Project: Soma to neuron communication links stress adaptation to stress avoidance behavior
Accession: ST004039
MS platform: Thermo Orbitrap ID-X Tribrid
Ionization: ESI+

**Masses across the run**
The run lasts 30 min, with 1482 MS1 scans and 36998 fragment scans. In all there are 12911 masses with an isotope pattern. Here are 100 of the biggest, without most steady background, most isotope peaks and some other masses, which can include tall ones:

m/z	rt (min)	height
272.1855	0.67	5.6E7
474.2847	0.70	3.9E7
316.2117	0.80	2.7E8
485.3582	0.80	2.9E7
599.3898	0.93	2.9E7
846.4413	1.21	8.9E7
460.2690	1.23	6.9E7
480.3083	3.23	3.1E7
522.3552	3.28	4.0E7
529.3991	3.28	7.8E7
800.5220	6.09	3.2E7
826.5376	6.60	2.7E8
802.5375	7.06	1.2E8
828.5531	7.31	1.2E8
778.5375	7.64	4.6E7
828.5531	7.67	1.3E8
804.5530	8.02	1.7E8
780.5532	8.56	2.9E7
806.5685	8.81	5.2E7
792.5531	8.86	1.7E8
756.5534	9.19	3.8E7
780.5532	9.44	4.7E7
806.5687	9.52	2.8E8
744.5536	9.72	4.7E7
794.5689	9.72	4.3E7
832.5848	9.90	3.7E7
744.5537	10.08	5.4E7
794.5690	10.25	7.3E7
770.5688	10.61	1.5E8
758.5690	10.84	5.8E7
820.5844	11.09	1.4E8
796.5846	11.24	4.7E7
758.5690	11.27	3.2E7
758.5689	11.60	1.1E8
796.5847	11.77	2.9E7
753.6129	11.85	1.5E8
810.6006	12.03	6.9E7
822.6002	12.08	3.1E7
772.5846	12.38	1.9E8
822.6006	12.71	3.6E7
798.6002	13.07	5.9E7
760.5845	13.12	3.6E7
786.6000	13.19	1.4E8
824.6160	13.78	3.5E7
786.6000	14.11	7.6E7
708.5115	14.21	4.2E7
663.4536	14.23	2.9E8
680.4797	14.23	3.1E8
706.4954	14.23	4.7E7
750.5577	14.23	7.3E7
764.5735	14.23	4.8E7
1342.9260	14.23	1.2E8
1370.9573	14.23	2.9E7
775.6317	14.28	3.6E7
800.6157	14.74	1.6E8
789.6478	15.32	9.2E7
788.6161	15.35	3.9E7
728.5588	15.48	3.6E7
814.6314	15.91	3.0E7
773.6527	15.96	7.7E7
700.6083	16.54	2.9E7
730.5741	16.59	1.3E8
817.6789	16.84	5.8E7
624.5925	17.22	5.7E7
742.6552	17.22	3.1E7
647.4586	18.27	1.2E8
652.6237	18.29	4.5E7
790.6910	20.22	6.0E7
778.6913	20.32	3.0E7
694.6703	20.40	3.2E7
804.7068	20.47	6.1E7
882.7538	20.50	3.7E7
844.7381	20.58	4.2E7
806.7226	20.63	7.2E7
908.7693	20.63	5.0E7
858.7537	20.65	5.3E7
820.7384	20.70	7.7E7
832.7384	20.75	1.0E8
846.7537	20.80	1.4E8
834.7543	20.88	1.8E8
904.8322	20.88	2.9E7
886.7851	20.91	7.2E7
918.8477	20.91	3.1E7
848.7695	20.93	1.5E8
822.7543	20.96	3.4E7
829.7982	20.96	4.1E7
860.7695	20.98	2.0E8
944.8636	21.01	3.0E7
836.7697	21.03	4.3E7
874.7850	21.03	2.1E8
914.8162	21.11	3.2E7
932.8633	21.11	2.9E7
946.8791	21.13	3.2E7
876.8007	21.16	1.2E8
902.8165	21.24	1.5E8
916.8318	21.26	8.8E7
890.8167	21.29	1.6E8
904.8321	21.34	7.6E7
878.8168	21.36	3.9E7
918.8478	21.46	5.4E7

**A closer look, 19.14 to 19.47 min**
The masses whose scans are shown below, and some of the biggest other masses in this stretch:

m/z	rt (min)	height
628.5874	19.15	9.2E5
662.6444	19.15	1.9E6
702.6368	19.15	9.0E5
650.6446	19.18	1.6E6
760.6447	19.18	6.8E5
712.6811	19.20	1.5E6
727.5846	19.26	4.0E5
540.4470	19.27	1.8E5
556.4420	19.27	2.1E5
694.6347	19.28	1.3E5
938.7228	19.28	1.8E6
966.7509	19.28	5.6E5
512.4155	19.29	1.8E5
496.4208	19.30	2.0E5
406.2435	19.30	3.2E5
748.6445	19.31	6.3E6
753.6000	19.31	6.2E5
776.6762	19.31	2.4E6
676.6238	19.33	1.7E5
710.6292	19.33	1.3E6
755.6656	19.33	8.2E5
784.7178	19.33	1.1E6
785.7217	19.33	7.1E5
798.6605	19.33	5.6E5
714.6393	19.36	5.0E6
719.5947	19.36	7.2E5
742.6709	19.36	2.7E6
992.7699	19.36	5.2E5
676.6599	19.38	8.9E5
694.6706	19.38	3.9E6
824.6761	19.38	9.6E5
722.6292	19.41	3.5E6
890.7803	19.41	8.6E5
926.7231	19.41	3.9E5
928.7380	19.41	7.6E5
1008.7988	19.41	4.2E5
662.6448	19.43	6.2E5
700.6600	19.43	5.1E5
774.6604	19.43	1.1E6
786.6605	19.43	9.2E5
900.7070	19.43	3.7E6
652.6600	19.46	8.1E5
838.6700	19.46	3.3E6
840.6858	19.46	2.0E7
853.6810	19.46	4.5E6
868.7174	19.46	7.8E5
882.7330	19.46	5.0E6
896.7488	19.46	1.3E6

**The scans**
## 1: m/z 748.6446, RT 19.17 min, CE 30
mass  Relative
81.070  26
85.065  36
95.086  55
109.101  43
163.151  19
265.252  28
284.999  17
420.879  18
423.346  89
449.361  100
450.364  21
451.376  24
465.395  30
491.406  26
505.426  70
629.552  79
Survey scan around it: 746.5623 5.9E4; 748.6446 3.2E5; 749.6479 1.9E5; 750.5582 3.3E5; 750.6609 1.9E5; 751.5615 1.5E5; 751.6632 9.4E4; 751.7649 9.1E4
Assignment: Ion formula C46H86NO6+; adduct and structure open.
Peak formulas, by exact mass:
  629.552 = C44H71NO+•
  451.376 = C28H51O4+
  449.361 = C28H49O4+
  423.346 = C26H47O4+
  265.252 = C18H33O+
  109.101 = C8H13+
  95.086 = C7H11+
  85.065 = C5H9O+
  81.070 = C6H9+

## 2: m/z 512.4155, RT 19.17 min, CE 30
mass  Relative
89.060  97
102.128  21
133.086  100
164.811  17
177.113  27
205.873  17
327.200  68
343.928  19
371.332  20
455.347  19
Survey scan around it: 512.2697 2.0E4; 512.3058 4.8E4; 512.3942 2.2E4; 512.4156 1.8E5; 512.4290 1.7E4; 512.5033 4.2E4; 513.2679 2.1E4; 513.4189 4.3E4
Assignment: Ion formula C26H58NO8+; adduct and structure open.
Peak formulas, by exact mass:
  327.200 = C14H31O8+
  133.086 = C6H13O3+
  89.060 = C4H9O2+

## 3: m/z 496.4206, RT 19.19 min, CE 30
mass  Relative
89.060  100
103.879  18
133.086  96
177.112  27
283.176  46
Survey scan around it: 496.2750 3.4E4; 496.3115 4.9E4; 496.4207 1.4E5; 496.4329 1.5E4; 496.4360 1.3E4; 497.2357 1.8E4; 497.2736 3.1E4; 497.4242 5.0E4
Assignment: Likely formula C26H54O7 ([M+NH4]+, ion C26H58NO7+).

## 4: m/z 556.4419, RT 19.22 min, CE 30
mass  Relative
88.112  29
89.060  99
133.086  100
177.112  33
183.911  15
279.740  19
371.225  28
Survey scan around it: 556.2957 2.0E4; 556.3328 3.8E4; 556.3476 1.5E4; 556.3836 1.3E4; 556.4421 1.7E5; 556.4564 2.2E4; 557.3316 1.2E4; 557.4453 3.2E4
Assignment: Ion formula C28H62NO9+; adduct and structure open.
Peak formulas, by exact mass:
  177.112 = C8H17O4+
  133.086 = C6H13O3+
  89.060 = C4H9O2+

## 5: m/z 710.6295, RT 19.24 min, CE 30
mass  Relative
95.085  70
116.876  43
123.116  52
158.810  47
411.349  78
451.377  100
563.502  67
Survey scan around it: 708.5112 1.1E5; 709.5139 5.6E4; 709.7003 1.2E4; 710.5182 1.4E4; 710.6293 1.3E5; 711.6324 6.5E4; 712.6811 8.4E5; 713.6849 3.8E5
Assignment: Likely formula C43H80O6 ([M+NH4]+, ion C43H84NO6+).
Peak formulas, by exact mass:
  563.502 = C36H67O4+
  451.377 = C28H51O4+
  123.116 = C9H15+
  95.085 = C7H11+

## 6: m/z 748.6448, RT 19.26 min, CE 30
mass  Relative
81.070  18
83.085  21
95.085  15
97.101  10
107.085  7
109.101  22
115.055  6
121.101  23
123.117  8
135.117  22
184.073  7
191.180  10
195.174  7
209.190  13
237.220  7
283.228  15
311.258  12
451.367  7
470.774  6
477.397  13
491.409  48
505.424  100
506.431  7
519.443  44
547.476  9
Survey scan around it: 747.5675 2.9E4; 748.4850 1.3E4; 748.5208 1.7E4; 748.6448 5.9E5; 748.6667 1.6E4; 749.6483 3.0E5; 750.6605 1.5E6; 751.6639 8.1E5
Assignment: Lipid: TG 43:3 (C46H82O6, [M+NH4]+).
Peak formulas, by exact mass:
  505.424 = C32H57O4+
  491.409 = C31H55O4+
  311.258 = C19H35O3+
  237.220 = C16H29O+
  209.190 = C14H25O+
  195.174 = C13H23O+
  191.180 = C14H23+
  135.117 = C10H15+
  123.117 = C9H15+
  121.101 = C9H13+
  109.101 = C8H13+
  107.085 = C8H11+
  97.101 = C7H13+
  95.085 = C7H11+
  83.085 = C6H11+
  81.070 = C6H9+

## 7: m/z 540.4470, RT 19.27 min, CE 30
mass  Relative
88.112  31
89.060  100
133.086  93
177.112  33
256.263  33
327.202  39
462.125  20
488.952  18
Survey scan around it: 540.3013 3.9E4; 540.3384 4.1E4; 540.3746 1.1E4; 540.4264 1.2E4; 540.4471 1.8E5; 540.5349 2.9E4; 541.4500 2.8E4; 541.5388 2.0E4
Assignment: Ion formula C28H62NO8+; adduct and structure open.
Peak formulas, by exact mass:
  256.263 = C16H34NO+

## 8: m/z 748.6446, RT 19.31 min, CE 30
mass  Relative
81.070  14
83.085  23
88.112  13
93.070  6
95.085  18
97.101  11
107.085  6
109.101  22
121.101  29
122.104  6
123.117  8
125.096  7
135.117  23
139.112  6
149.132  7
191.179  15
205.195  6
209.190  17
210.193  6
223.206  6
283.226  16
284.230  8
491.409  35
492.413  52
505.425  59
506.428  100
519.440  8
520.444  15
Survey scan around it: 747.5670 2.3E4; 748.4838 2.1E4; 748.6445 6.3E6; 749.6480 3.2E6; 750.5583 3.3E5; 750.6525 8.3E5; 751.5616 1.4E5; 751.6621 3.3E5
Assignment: Ion formula C46H86NO6+; adduct and structure open.
Peak formulas, by exact mass:
  519.440 = C33H59O4+
  505.425 = C32H57O4+
  491.409 = C31H55O4+
  283.226 = C17H31O3+
  223.206 = C15H27O+
  209.190 = C14H25O+
  205.195 = C15H25+
  191.179 = C14H23+
  149.132 = C11H17+
  139.112 = C9H15O+
  135.117 = C10H15+
  125.096 = C8H13O+
  123.117 = C9H15+
  121.101 = C9H13+
  109.101 = C8H13+
  107.085 = C8H11+
  97.101 = C7H13+
  95.085 = C7H11+
  93.070 = C7H9+
  83.085 = C6H11+
  81.070 = C6H9+

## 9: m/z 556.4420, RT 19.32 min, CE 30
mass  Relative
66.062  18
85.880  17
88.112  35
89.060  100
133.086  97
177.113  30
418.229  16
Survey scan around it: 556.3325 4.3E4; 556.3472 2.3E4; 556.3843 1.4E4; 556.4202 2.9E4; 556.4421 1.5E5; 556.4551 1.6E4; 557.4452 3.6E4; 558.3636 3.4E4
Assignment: Ion formula C28H62NO9+; adduct and structure open.
Peak formulas, by exact mass:
  177.113 = C8H17O4+
  133.086 = C6H13O3+
  89.060 = C4H9O2+

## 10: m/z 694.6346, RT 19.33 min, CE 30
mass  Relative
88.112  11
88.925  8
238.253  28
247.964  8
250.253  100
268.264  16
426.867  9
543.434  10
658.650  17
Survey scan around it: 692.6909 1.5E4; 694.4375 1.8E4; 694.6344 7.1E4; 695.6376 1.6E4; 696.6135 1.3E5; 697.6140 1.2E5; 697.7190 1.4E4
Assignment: Tentative composition C43H84NO5+.
Possible structures for C43H83NO5 [M+H]+ (probability):
  CCCCCCCCCCCCC=CC(O)C(CO)NC(=O)CCCCCCCCCCCOC(=O)CCCCCCCCCCCCC 0.16
  none of these 0.84
Peak formulas, by exact mass:
  268.264 = C17H34NO+
  250.253 = C17H32N+
  238.253 = C16H32N+
  88.112 = C5H14N+

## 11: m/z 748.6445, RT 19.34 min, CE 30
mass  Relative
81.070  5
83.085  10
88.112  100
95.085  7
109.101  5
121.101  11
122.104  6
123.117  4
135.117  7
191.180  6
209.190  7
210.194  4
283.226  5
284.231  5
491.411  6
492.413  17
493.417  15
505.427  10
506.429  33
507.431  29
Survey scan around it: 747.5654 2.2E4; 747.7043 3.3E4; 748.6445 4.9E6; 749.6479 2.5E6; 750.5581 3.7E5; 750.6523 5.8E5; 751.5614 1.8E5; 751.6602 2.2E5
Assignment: Ion formula C46H86NO6+; adduct and structure open.
Peak formulas, by exact mass:
  283.226 = C17H31O3+
  209.190 = C14H25O+
  191.180 = C14H23+
  135.117 = C10H15+
  123.117 = C9H15+
  121.101 = C9H13+
  109.101 = C8H13+
  95.085 = C7H11+
  83.085 = C6H11+
  81.070 = C6H9+

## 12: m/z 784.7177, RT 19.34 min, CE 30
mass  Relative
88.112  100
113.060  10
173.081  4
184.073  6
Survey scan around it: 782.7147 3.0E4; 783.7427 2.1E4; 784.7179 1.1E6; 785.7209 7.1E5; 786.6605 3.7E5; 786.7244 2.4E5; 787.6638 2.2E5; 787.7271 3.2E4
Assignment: Tentative composition C51H94NO4+. This scan alone may not settle the call.
Peak formulas, by exact mass:
  173.081 = C8H13O4+
  113.060 = C6H9O2+

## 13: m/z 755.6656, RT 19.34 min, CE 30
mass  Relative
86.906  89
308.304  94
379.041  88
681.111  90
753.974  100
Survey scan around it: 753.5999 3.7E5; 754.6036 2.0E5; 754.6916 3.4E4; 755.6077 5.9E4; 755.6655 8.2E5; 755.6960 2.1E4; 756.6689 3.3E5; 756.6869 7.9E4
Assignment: Tentative composition C48H87N2O4+. This ion alone may not settle the call.

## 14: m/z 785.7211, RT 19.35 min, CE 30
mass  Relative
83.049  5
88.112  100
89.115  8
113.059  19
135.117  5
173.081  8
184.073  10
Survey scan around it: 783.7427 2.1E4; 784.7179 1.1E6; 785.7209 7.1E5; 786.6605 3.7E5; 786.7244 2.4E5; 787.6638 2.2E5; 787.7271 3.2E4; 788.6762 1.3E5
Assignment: Tentative composition C51H94NO4+. The selected precursor is its M+1 isotope peak.

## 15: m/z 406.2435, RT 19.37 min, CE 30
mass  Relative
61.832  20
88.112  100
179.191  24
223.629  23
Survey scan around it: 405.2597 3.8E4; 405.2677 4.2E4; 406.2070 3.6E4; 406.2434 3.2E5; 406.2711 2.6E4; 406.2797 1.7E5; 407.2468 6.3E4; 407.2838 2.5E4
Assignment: Tentative composition C19H36NO8+. This scan alone may not settle the call.

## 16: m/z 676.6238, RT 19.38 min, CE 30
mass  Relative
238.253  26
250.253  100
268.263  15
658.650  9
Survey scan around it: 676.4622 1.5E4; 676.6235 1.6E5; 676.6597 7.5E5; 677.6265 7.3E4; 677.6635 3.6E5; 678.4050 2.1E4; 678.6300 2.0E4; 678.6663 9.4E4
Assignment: A weak lead: Cer 43:3;O3, C43H81NO4, [M+H]+. The spectrum may be mixed.
Peak formulas, by exact mass:
  268.263 = C17H34NO+
  250.253 = C17H32N+
  238.253 = C16H32N+

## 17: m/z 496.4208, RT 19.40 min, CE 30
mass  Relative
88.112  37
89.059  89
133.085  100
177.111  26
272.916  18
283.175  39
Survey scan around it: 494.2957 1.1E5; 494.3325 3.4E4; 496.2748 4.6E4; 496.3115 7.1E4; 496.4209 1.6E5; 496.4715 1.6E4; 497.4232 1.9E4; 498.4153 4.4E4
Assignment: Ion formula C26H58NO7+; adduct and structure open.
Peak formulas, by exact mass:
  283.175 = C12H27O7+

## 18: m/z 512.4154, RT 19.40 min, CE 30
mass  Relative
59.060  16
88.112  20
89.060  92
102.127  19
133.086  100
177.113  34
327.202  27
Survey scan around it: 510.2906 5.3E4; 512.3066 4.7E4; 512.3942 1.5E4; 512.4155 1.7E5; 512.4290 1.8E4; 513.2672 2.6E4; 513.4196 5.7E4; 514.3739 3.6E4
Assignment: Likely formula C26H54O8 ([M+NH4]+, ion C26H58NO8+).
Peak formulas, by exact mass:
  177.113 = C8H17O4+
  133.086 = C6H13O3+
  89.060 = C4H9O2+

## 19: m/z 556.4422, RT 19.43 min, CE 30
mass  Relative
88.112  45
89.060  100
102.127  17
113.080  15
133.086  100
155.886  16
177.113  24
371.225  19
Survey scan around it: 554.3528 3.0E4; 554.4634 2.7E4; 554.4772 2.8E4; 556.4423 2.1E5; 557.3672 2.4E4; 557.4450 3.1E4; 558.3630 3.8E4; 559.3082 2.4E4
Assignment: Ion formula C28H62NO9+; adduct and structure open.
Peak formulas, by exact mass:
  177.113 = C8H17O4+
  133.086 = C6H13O3+
  89.060 = C4H9O2+

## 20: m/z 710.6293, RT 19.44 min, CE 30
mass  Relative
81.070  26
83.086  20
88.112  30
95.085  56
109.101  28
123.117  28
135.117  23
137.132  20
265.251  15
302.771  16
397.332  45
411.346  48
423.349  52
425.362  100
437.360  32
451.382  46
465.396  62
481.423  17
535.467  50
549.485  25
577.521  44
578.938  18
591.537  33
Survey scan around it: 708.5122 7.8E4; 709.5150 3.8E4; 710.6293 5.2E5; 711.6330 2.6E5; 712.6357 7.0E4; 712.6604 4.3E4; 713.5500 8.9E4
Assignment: Ion formula C43H84NO6+; adduct and structure open.
Peak formulas, by exact mass:
  591.537 = C41H69NO+•
  577.521 = C40H67NO+•
  437.360 = C27H49O4+
  425.362 = C26H49O4+
  411.346 = C25H47O4+
  137.132 = C10H17+
  135.117 = C10H15+
  123.117 = C9H15+
  109.101 = C8H13+
  95.085 = C7H11+
  83.086 = C6H11+
  81.070 = C6H9+

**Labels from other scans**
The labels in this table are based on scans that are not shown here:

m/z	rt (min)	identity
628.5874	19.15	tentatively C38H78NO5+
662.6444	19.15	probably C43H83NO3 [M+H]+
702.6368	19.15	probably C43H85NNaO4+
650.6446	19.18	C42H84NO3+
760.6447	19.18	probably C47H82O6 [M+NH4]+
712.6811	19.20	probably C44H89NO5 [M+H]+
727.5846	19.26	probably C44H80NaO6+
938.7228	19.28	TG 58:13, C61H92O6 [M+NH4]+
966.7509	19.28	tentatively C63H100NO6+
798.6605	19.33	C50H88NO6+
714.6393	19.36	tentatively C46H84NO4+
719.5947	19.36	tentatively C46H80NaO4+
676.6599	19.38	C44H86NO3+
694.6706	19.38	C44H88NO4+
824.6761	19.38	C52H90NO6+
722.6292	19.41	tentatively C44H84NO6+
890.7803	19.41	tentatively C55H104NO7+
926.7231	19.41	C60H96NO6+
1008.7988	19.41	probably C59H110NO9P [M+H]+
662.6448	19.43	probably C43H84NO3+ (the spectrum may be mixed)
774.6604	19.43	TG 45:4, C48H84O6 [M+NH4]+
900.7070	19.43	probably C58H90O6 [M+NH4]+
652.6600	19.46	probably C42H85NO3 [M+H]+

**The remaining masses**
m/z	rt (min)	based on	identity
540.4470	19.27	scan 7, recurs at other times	C28H62NO8+ (perhaps background, or a peak's tail)
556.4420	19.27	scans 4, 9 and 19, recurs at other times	C28H62NO9+ (perhaps background, or a peak's tail)
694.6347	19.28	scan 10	tentatively C43H84NO5+
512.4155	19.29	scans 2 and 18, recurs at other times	probably C26H54O8 [M+NH4]+ (perhaps background, or a peak's tail)
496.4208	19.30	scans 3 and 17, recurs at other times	probably C26H54O7 [M+NH4]+ (perhaps background, or a peak's tail)
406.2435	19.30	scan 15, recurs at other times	tentatively C19H36NO8+ (perhaps background, or a peak's tail)
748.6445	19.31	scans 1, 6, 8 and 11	TG 43:3, C46H82O6 [M+NH4]+
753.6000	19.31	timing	probably [M+Na]+ of the molecule that gives 748.6445 (TG 43:3)
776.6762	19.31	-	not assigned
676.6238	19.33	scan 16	tentatively Cer 43:3;O3, C43H81NO4 [M+H]+ (the spectrum may be mixed)
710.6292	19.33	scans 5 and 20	probably C43H80O6 [M+NH4]+
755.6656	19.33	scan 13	tentatively C48H87N2O4+
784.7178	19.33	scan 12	tentatively C51H94NO4+
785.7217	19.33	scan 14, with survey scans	probably an isotope peak of 784.7178
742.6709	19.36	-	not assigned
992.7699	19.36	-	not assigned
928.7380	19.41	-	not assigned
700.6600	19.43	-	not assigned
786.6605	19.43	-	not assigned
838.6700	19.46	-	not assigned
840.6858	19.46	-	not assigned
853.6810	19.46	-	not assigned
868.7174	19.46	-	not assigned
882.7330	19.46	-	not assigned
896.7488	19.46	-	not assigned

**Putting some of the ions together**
- At 19.31 min, 2 masses probably come from one molecule, TG 43:3 (C46H82O6): 748.6445 [M+NH4]+ and 753.6000 [M+Na]+.